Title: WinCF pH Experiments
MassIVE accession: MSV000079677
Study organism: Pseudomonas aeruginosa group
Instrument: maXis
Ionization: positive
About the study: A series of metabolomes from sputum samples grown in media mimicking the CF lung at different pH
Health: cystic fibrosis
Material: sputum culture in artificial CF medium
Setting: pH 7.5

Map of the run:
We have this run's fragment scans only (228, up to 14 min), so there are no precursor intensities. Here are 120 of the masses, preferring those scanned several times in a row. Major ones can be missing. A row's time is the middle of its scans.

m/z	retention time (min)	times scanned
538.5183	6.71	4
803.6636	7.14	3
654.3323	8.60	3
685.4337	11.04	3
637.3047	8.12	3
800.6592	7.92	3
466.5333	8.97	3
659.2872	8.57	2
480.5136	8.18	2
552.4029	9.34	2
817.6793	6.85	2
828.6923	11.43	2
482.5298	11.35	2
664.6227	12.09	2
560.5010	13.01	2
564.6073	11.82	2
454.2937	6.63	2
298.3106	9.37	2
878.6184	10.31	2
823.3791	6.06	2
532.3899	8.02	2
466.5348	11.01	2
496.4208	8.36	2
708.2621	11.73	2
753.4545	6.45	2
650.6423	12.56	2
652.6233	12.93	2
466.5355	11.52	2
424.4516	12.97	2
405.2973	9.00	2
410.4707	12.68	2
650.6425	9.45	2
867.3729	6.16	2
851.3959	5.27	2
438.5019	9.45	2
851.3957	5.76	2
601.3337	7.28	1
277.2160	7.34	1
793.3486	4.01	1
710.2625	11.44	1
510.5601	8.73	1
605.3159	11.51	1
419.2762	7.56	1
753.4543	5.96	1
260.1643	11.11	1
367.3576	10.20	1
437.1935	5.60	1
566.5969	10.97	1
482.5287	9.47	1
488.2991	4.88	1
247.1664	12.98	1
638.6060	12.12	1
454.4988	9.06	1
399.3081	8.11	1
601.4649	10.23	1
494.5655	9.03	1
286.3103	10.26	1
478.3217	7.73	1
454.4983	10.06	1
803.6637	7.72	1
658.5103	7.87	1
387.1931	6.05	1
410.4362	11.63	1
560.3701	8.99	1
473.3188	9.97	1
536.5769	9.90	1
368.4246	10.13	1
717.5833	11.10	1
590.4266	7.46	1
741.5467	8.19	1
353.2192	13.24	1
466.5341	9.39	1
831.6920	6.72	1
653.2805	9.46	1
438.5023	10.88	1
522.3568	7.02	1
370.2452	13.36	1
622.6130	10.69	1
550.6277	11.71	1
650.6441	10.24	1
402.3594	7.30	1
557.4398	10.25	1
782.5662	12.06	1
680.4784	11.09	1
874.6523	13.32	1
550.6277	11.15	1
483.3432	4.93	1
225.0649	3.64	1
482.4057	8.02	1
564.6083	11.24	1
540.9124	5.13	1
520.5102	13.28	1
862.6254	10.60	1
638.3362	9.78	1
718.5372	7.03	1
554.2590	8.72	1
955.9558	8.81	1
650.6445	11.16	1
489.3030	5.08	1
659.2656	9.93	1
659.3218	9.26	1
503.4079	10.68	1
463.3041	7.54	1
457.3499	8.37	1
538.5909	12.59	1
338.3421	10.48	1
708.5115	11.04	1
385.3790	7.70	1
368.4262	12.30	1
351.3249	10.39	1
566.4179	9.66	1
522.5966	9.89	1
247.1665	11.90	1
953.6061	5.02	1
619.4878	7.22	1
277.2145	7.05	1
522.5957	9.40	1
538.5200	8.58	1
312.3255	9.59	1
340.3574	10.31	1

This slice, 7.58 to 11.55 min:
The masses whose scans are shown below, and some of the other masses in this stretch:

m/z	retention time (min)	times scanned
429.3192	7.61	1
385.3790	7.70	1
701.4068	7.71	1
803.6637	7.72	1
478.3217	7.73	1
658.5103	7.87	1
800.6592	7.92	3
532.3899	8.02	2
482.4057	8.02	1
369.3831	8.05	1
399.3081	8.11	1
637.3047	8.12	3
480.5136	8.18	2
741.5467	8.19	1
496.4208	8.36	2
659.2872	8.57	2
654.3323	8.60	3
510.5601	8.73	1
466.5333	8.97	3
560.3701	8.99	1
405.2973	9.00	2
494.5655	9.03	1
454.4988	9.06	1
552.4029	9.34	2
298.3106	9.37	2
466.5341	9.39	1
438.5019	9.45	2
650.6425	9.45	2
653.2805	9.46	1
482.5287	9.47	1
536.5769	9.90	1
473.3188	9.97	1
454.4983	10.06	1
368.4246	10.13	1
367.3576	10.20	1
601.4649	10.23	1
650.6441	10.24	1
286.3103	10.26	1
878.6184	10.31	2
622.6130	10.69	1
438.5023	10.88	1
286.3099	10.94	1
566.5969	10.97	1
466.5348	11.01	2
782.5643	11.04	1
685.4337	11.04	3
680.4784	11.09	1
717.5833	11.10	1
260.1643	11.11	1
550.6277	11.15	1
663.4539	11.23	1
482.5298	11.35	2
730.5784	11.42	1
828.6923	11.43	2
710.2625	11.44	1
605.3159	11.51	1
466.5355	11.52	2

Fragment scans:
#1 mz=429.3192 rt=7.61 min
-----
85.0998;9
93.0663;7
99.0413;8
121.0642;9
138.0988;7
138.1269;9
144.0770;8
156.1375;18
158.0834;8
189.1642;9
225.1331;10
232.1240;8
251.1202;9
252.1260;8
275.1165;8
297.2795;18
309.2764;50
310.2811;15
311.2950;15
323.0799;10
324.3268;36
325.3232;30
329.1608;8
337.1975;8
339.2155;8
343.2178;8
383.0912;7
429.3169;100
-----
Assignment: Low-mass fragments fit 138.1269 C9H16N+. No formula scored well. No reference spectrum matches.

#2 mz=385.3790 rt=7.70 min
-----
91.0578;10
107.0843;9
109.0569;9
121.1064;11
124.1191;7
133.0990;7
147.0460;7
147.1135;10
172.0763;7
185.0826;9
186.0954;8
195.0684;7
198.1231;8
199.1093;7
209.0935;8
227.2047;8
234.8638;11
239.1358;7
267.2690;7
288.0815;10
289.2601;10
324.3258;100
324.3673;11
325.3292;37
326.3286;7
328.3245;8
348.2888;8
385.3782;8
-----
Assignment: Best ion formula, uncertain: C23H49N2O2+.
Peak assignments: 147.1135: C6H15N2O2+ | 267.2690: C18H35O+ | 324.3258: C21H42NO+ (loss of C2H7NO) | 385.3782: C23H49N2O2+ precursor
Ranked candidates for C23H48N2O2 [M+H]+: 0.20 N,N-dimethyl-3-(octadecanoylamino)propan-1-amine oxide, CCCCCCCCCCCCCCCCCC(=O)NCCC[N+](C)(C)[O-] | 0.80 other

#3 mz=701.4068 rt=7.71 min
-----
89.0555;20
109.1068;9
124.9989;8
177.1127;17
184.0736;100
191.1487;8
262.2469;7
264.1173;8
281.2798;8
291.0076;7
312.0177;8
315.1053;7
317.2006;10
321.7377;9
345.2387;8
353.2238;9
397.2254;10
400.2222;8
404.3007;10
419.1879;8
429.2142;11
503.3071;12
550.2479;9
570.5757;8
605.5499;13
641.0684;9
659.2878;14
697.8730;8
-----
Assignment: Ranked ion formulas (unconfirmed): C42H52F3N4O2+ 0.36. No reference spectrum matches.

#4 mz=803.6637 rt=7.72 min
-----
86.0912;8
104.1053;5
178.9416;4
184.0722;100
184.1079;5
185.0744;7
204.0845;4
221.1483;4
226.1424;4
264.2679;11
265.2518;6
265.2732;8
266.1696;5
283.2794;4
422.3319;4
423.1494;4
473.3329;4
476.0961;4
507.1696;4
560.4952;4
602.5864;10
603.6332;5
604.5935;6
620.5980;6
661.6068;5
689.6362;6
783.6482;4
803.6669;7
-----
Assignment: Best ion formula, uncertain: C45H92N2O7P+.
Peak assignments: 184.0722: C5H15NO4P+ | 226.1424: C12H20NO3+ | 264.2679: C18H34N+ | 265.2518: C18H33O+ | 473.3329: C21H50N2O7P+ | 602.5864: C40H76NO2+ | 620.5980: C40H78NO3+ | 803.6669: C45H92N2O7P+ precursor

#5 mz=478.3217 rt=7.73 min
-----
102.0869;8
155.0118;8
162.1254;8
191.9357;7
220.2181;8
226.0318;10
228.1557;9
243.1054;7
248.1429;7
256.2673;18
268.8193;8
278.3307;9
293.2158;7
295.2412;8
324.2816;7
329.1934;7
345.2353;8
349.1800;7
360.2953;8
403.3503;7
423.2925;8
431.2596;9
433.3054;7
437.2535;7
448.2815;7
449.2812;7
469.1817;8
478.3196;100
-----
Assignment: Best ion formula, uncertain: C33H40N3+. This scan alone may not settle the call.

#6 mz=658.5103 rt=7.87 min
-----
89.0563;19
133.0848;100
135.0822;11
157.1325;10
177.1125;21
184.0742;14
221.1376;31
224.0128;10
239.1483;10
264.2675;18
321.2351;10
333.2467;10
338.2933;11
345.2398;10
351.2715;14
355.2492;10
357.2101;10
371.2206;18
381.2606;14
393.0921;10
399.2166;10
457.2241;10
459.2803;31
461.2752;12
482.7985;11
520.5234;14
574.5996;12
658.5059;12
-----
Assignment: Best ion formula, uncertain: C33H72NO11+.
Peak assignments: 133.0848: C6H13O3+ | 177.1125: C8H17O4+ | 221.1376: C10H21O5+ | 239.1483: C10H23O6+ | 264.2675: C18H34N+ | 345.2398: C22H33O3+ | 351.2715: C18H39O6+ | 355.2492: C20H35O5+ | 357.2101: C15H33O9+ | 459.2803: C20H43O11+ | 658.5059: C33H72NO11+ precursor
Ranked candidates for C33H68O11 [M+NH4]+: 0.18 C13-Alcohol-10-ethoxylate, CCCCCCCCCCCCCOCCOCCOCCOCCOCCOCCOCCOCCOCCOCCO | 0.03 CCCCCCCOCCOCCOCCOCCOCC(O)COCCOCCOCCOCCOCCCCCCC | 0.79 other

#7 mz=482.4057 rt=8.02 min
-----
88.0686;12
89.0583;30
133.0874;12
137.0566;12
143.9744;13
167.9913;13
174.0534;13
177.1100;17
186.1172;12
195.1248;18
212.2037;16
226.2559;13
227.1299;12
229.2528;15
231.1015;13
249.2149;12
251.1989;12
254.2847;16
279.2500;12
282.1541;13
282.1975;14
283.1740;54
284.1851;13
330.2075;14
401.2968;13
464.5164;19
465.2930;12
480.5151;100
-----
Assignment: Best ion formula, uncertain: C25H56NO7+. The call may need more than this one scan. Much of the strong signal is not assigned to this ion.

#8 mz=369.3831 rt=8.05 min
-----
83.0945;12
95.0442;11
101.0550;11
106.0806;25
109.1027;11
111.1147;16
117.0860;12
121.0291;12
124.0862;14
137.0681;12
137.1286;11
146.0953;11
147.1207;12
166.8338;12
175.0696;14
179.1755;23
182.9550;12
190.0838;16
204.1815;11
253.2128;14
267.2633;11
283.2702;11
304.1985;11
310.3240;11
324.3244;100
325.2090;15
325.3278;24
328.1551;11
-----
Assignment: Best ion formula, uncertain: C23H49N2O+. Much of the strong signal is not assigned to this ion.

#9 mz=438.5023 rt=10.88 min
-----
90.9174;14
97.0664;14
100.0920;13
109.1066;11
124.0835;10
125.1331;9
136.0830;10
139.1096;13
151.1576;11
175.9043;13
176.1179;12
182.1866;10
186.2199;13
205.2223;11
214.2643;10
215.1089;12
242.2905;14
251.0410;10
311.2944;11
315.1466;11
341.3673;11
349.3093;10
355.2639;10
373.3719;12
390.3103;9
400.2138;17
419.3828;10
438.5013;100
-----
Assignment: Best ion formula, uncertain: C30H64N+. This scan alone may not settle the call. Much of the strong signal is not assigned to this ion.

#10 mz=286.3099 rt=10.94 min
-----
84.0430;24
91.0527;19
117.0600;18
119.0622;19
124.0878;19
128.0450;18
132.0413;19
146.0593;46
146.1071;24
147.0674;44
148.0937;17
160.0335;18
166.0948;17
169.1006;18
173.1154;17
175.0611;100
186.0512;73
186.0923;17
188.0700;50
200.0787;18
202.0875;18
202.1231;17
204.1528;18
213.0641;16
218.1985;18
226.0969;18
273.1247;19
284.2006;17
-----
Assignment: Best ion formula, uncertain: C18H40NO+. This scan alone may not settle the call. Much of the strong signal is not assigned to this ion.

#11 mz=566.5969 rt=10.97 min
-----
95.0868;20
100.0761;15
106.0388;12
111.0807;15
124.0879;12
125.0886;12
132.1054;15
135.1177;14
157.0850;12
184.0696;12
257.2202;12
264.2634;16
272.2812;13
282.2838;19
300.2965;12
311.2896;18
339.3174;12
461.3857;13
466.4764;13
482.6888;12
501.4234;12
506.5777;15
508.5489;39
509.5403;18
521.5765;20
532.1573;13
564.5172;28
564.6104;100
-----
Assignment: Losses from the precursor: CH3NO to 521.5765, C2H4O2 to 506.5777. Low-mass fragments fit 135.1177 C10H15+, 111.0807 C7H11O+, 100.0761 C5H10NO+. No formula scored well. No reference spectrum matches.

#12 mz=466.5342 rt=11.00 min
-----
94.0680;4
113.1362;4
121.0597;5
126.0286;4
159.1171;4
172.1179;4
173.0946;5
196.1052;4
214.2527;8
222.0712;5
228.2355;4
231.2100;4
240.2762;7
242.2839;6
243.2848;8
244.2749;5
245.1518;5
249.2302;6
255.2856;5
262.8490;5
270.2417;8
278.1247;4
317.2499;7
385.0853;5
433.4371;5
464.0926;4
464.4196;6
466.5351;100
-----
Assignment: Best ion formula, uncertain: C32H68N+.

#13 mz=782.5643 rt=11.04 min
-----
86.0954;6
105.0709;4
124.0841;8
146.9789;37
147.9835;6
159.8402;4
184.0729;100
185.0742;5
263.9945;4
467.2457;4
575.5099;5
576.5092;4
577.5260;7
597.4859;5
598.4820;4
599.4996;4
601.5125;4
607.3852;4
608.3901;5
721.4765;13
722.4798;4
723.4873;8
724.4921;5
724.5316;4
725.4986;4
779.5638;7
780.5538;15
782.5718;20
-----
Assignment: Best ion formula, uncertain: C44H81NO8P+. Likely class: Glycerophospholipids.
Peak assignments: 86.0954: C5H12N+ | 184.0729: C5H15NO4P+ | 576.5092: C33H71NO4P+ | 599.4996: C39H67O4+ | 724.4921: C40H71NO8P+ (loss of C4H10) | 724.5316: C41H75NO7P+ (loss of C3H6O) | 782.5718: C44H81NO8P+ precursor

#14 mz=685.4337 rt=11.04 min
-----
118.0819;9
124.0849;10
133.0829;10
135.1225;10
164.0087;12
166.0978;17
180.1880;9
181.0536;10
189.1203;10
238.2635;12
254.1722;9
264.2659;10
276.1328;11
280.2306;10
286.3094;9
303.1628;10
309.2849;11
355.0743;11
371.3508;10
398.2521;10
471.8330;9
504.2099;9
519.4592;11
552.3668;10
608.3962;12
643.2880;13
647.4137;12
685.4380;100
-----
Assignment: The ion is C42H63NaO4P+. Another ion of the same compound would help confirm this.

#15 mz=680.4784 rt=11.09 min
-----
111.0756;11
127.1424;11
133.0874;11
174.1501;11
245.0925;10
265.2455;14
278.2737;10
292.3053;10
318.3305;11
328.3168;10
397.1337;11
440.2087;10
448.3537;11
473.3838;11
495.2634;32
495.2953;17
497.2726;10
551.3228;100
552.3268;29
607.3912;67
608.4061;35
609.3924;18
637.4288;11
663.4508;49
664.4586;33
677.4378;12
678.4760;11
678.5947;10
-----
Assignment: Best ion formula, uncertain: C42H67NO4P+.

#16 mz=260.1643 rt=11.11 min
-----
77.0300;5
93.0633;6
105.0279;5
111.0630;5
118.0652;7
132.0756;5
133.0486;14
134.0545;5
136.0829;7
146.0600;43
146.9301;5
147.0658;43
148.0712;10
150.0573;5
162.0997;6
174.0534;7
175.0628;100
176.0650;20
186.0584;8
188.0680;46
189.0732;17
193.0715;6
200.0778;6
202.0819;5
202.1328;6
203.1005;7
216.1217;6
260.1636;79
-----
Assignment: Likely formula C16H21NO2 ([M+H]+, ion C16H22NO2+). This scan alone may not settle the call.
Peak assignments: 118.0652: C8H8N+ | 146.0600: C9H8NO+ | 175.0628: C10H9NO2+• | 260.1636: C16H22NO2+ precursor
Ranked candidates for C16H21NO2 [M+H]+: 0.15 2-heptyl-3-hydroxy-4(1H)-Quinolone, CCCCCCCc1nc2ccccc2c(O)c1O | 0.85 other

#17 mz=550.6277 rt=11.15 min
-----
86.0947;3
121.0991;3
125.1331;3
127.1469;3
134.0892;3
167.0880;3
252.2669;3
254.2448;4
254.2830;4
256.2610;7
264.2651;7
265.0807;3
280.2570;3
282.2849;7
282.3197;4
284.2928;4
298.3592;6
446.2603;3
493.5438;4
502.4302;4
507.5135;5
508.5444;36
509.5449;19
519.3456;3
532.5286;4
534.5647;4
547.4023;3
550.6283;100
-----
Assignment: Best ion formula, uncertain: C38H80N+.

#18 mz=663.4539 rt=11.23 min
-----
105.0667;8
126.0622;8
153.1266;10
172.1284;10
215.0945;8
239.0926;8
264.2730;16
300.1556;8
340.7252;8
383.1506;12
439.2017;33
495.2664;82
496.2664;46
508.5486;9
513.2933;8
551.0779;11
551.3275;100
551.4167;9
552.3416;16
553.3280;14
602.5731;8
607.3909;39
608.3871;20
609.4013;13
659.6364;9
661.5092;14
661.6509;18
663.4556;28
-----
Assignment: Likely formula C42H63O4P ([M+H]+, ion C42H64O4P+). Likely class: Organic phosphoric acids and derivatives.
Peak assignments: 153.1266: C10H17O+ | 439.2017: C26H32O4P+ | 495.2664: C30H40O4P+ | 551.3275: C34H48O4P+ | 607.3909: C38H56O4P+ (loss of C4H8) | 663.4556: C42H64O4P+ precursor
Ranked candidates for C42H63O4P [M+H]+: 0.43 Tris(2,4-di-tert-butylphenyl)phosphate, CC(C)(C)c1ccc(OP(=O)(Oc2ccc(C(C)(C)C)cc2C(C)(C)C)Oc2ccc(C(C)(C)C)cc2C(C)(C)C)c(C(C)(C)C)c1 | 0.04 tris(2,5-ditert-butylphenyl) phosphate, CC(C)(C)c1ccc(C(C)(C)C)c(OP(=O)(Oc2cc(C(C)(C)C)ccc2C(C)(C)C)Oc2cc(C(C)(C)C)ccc2C(C)(C)C)c1 | 0.03 tris(2,6-ditert-butylphenyl) phosphate, CC(C)(C)c1cccc(C(C)(C)C)c1OP(=O)(Oc1c(C(C)(C)C)cccc1C(C)(C)C)Oc1c(C(C)(C)C)cccc1C(C)(C)C | 0.50 other

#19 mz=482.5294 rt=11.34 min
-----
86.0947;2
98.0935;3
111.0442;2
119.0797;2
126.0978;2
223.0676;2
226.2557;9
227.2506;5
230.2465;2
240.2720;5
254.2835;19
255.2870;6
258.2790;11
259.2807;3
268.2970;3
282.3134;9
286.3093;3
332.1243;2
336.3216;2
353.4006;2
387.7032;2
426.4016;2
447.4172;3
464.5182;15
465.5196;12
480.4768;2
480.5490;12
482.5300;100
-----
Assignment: Best ion formula, uncertain: C32H68NO+. The call may need more than this one scan.

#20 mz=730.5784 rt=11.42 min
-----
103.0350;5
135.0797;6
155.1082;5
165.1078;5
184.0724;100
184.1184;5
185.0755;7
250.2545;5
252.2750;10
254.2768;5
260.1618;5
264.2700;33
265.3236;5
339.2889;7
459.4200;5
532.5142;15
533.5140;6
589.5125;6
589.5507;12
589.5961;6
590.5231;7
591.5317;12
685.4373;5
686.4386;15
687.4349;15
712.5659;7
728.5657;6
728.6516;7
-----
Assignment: Best ion formula, uncertain: C41H81NO7P+. This scan alone may not settle the call.
Peak assignments: 135.0797: C9H11O+ | 184.0724: C5H15NO4P+ | 264.2700: C18H34N+ | 339.2889: C21H39O3+ | 459.4200: C31H55O2+ | 590.5231: C34H73NO4P+ | 591.5317: C38H71O4+ | 712.5659: C41H79NO6P+ (loss of H2O)

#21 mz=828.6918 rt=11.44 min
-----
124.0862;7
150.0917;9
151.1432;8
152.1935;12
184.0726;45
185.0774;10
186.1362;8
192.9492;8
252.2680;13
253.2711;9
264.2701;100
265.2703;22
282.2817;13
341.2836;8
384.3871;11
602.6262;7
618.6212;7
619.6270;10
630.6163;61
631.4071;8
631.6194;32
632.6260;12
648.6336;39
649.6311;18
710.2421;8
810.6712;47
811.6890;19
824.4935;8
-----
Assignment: Low-mass fragments fit 150.0917 C9H12NO+, 124.0862 C6H10N3+. No formula scored well. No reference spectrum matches.

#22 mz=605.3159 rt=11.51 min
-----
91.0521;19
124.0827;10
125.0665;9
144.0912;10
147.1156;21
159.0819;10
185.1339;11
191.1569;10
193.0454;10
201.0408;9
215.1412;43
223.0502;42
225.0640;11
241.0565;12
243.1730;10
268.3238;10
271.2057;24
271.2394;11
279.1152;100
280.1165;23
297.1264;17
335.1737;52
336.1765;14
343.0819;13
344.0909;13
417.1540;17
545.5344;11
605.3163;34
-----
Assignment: [M+H]+ of C33H50O6P2; probably Bis (2,4-di-tert-butylphenyl) pentaerythritol diphosphite, CC(C)(C)c1ccc(OP2OCC3(CO2)COP(Oc2ccc(C(C)(C)C)cc2C(C)(C)C)OC3)c(C(C)(C)C)c1 or a near isomer. Likely class: Benzene and substituted derivatives. This scan alone may not settle the call.
Peak assignments: 147.1156: C11H15+ | 243.1730: C17H23O+ | 271.2057: C19H27O+ | 335.1737: C12H33O6P2+ | 605.3163: C33H51O6P2+ precursor
Ranked candidates for C33H50O6P2 [M+H]+: 0.36 Bis (2,4-di-tert-butylphenyl) pentaerythritol diphosphite, CC(C)(C)c1ccc(OP2OCC3(CO2)COP(Oc2ccc(C(C)(C)C)cc2C(C)(C)C)OC3)c(C(C)(C)C)c1 | 0.04 CC(C)Cc1ccc(OP2OCC3(COP(Oc4ccc(C(C)(C)C)cc4CC(C)C)OC3)CO2)c(C(C)(C)C)c1 | 0.03 CC(C)(C)c1cccc(C(C)(C)C)c1OP1OCC2(CO1)COP(Oc1c(C(C)(C)C)cccc1C(C)(C)C)OC2 | 0.57 other

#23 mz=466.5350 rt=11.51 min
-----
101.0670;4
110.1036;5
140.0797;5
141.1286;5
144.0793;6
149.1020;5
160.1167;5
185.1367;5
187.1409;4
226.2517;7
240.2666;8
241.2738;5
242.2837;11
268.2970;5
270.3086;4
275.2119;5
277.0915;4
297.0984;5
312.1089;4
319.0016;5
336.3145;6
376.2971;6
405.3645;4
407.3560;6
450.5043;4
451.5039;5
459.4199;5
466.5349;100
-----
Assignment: The ion is C32H68N+.

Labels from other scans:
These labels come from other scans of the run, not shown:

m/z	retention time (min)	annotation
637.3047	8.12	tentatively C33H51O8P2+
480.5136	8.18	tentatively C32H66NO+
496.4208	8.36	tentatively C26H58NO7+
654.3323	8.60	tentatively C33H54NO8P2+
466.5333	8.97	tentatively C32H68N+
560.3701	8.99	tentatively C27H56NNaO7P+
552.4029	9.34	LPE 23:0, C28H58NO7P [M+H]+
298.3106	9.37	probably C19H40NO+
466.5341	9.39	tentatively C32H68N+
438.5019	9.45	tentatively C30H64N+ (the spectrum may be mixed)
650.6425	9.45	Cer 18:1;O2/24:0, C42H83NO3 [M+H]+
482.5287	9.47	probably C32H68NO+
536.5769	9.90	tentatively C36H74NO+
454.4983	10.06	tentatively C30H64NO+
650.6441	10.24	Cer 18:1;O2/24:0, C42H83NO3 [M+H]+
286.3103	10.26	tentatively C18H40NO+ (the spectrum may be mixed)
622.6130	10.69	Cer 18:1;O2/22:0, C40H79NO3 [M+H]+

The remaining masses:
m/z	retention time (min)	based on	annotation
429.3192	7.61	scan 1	not assigned
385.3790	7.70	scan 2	tentatively C23H49N2O2+
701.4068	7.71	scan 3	not assigned
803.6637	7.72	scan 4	tentatively C45H92N2O7P+
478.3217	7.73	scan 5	tentatively C33H40N3+
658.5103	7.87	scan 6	tentatively C33H72NO11+
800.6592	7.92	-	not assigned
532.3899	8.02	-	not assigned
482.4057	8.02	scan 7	tentatively C25H56NO7+ (the spectrum may be mixed)
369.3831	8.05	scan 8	tentatively C23H49N2O+ (the spectrum may be mixed)
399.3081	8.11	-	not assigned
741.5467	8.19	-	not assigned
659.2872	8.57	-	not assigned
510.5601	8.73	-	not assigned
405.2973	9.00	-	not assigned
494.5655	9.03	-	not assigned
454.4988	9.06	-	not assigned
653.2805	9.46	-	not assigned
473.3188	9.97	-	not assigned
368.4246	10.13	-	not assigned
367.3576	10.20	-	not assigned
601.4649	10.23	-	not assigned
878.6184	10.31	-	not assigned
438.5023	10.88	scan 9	tentatively C30H64N+ (the spectrum may be mixed)
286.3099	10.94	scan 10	tentatively C18H40NO+ (the spectrum may be mixed)
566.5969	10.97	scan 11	not assigned
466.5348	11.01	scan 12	tentatively C32H68N+
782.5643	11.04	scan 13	tentatively C44H81NO8P+
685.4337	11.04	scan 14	probably C42H63NaO4P+
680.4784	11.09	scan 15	tentatively C42H67NO4P+
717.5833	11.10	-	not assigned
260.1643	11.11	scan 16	probably C16H21NO2 [M+H]+
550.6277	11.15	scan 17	tentatively C38H80N+
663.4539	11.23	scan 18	probably C42H63O4P [M+H]+
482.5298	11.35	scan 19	tentatively C32H68NO+
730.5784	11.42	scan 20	tentatively C41H81NO7P+
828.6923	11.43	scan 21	not assigned
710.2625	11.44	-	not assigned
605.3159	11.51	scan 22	likely Bis (2,4-di-tert-butylphenyl) pentaerythritol diphosphite or an isomer, C33H50O6P2 [M+H]+, usually a lab contaminant
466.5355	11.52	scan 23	probably C32H68N+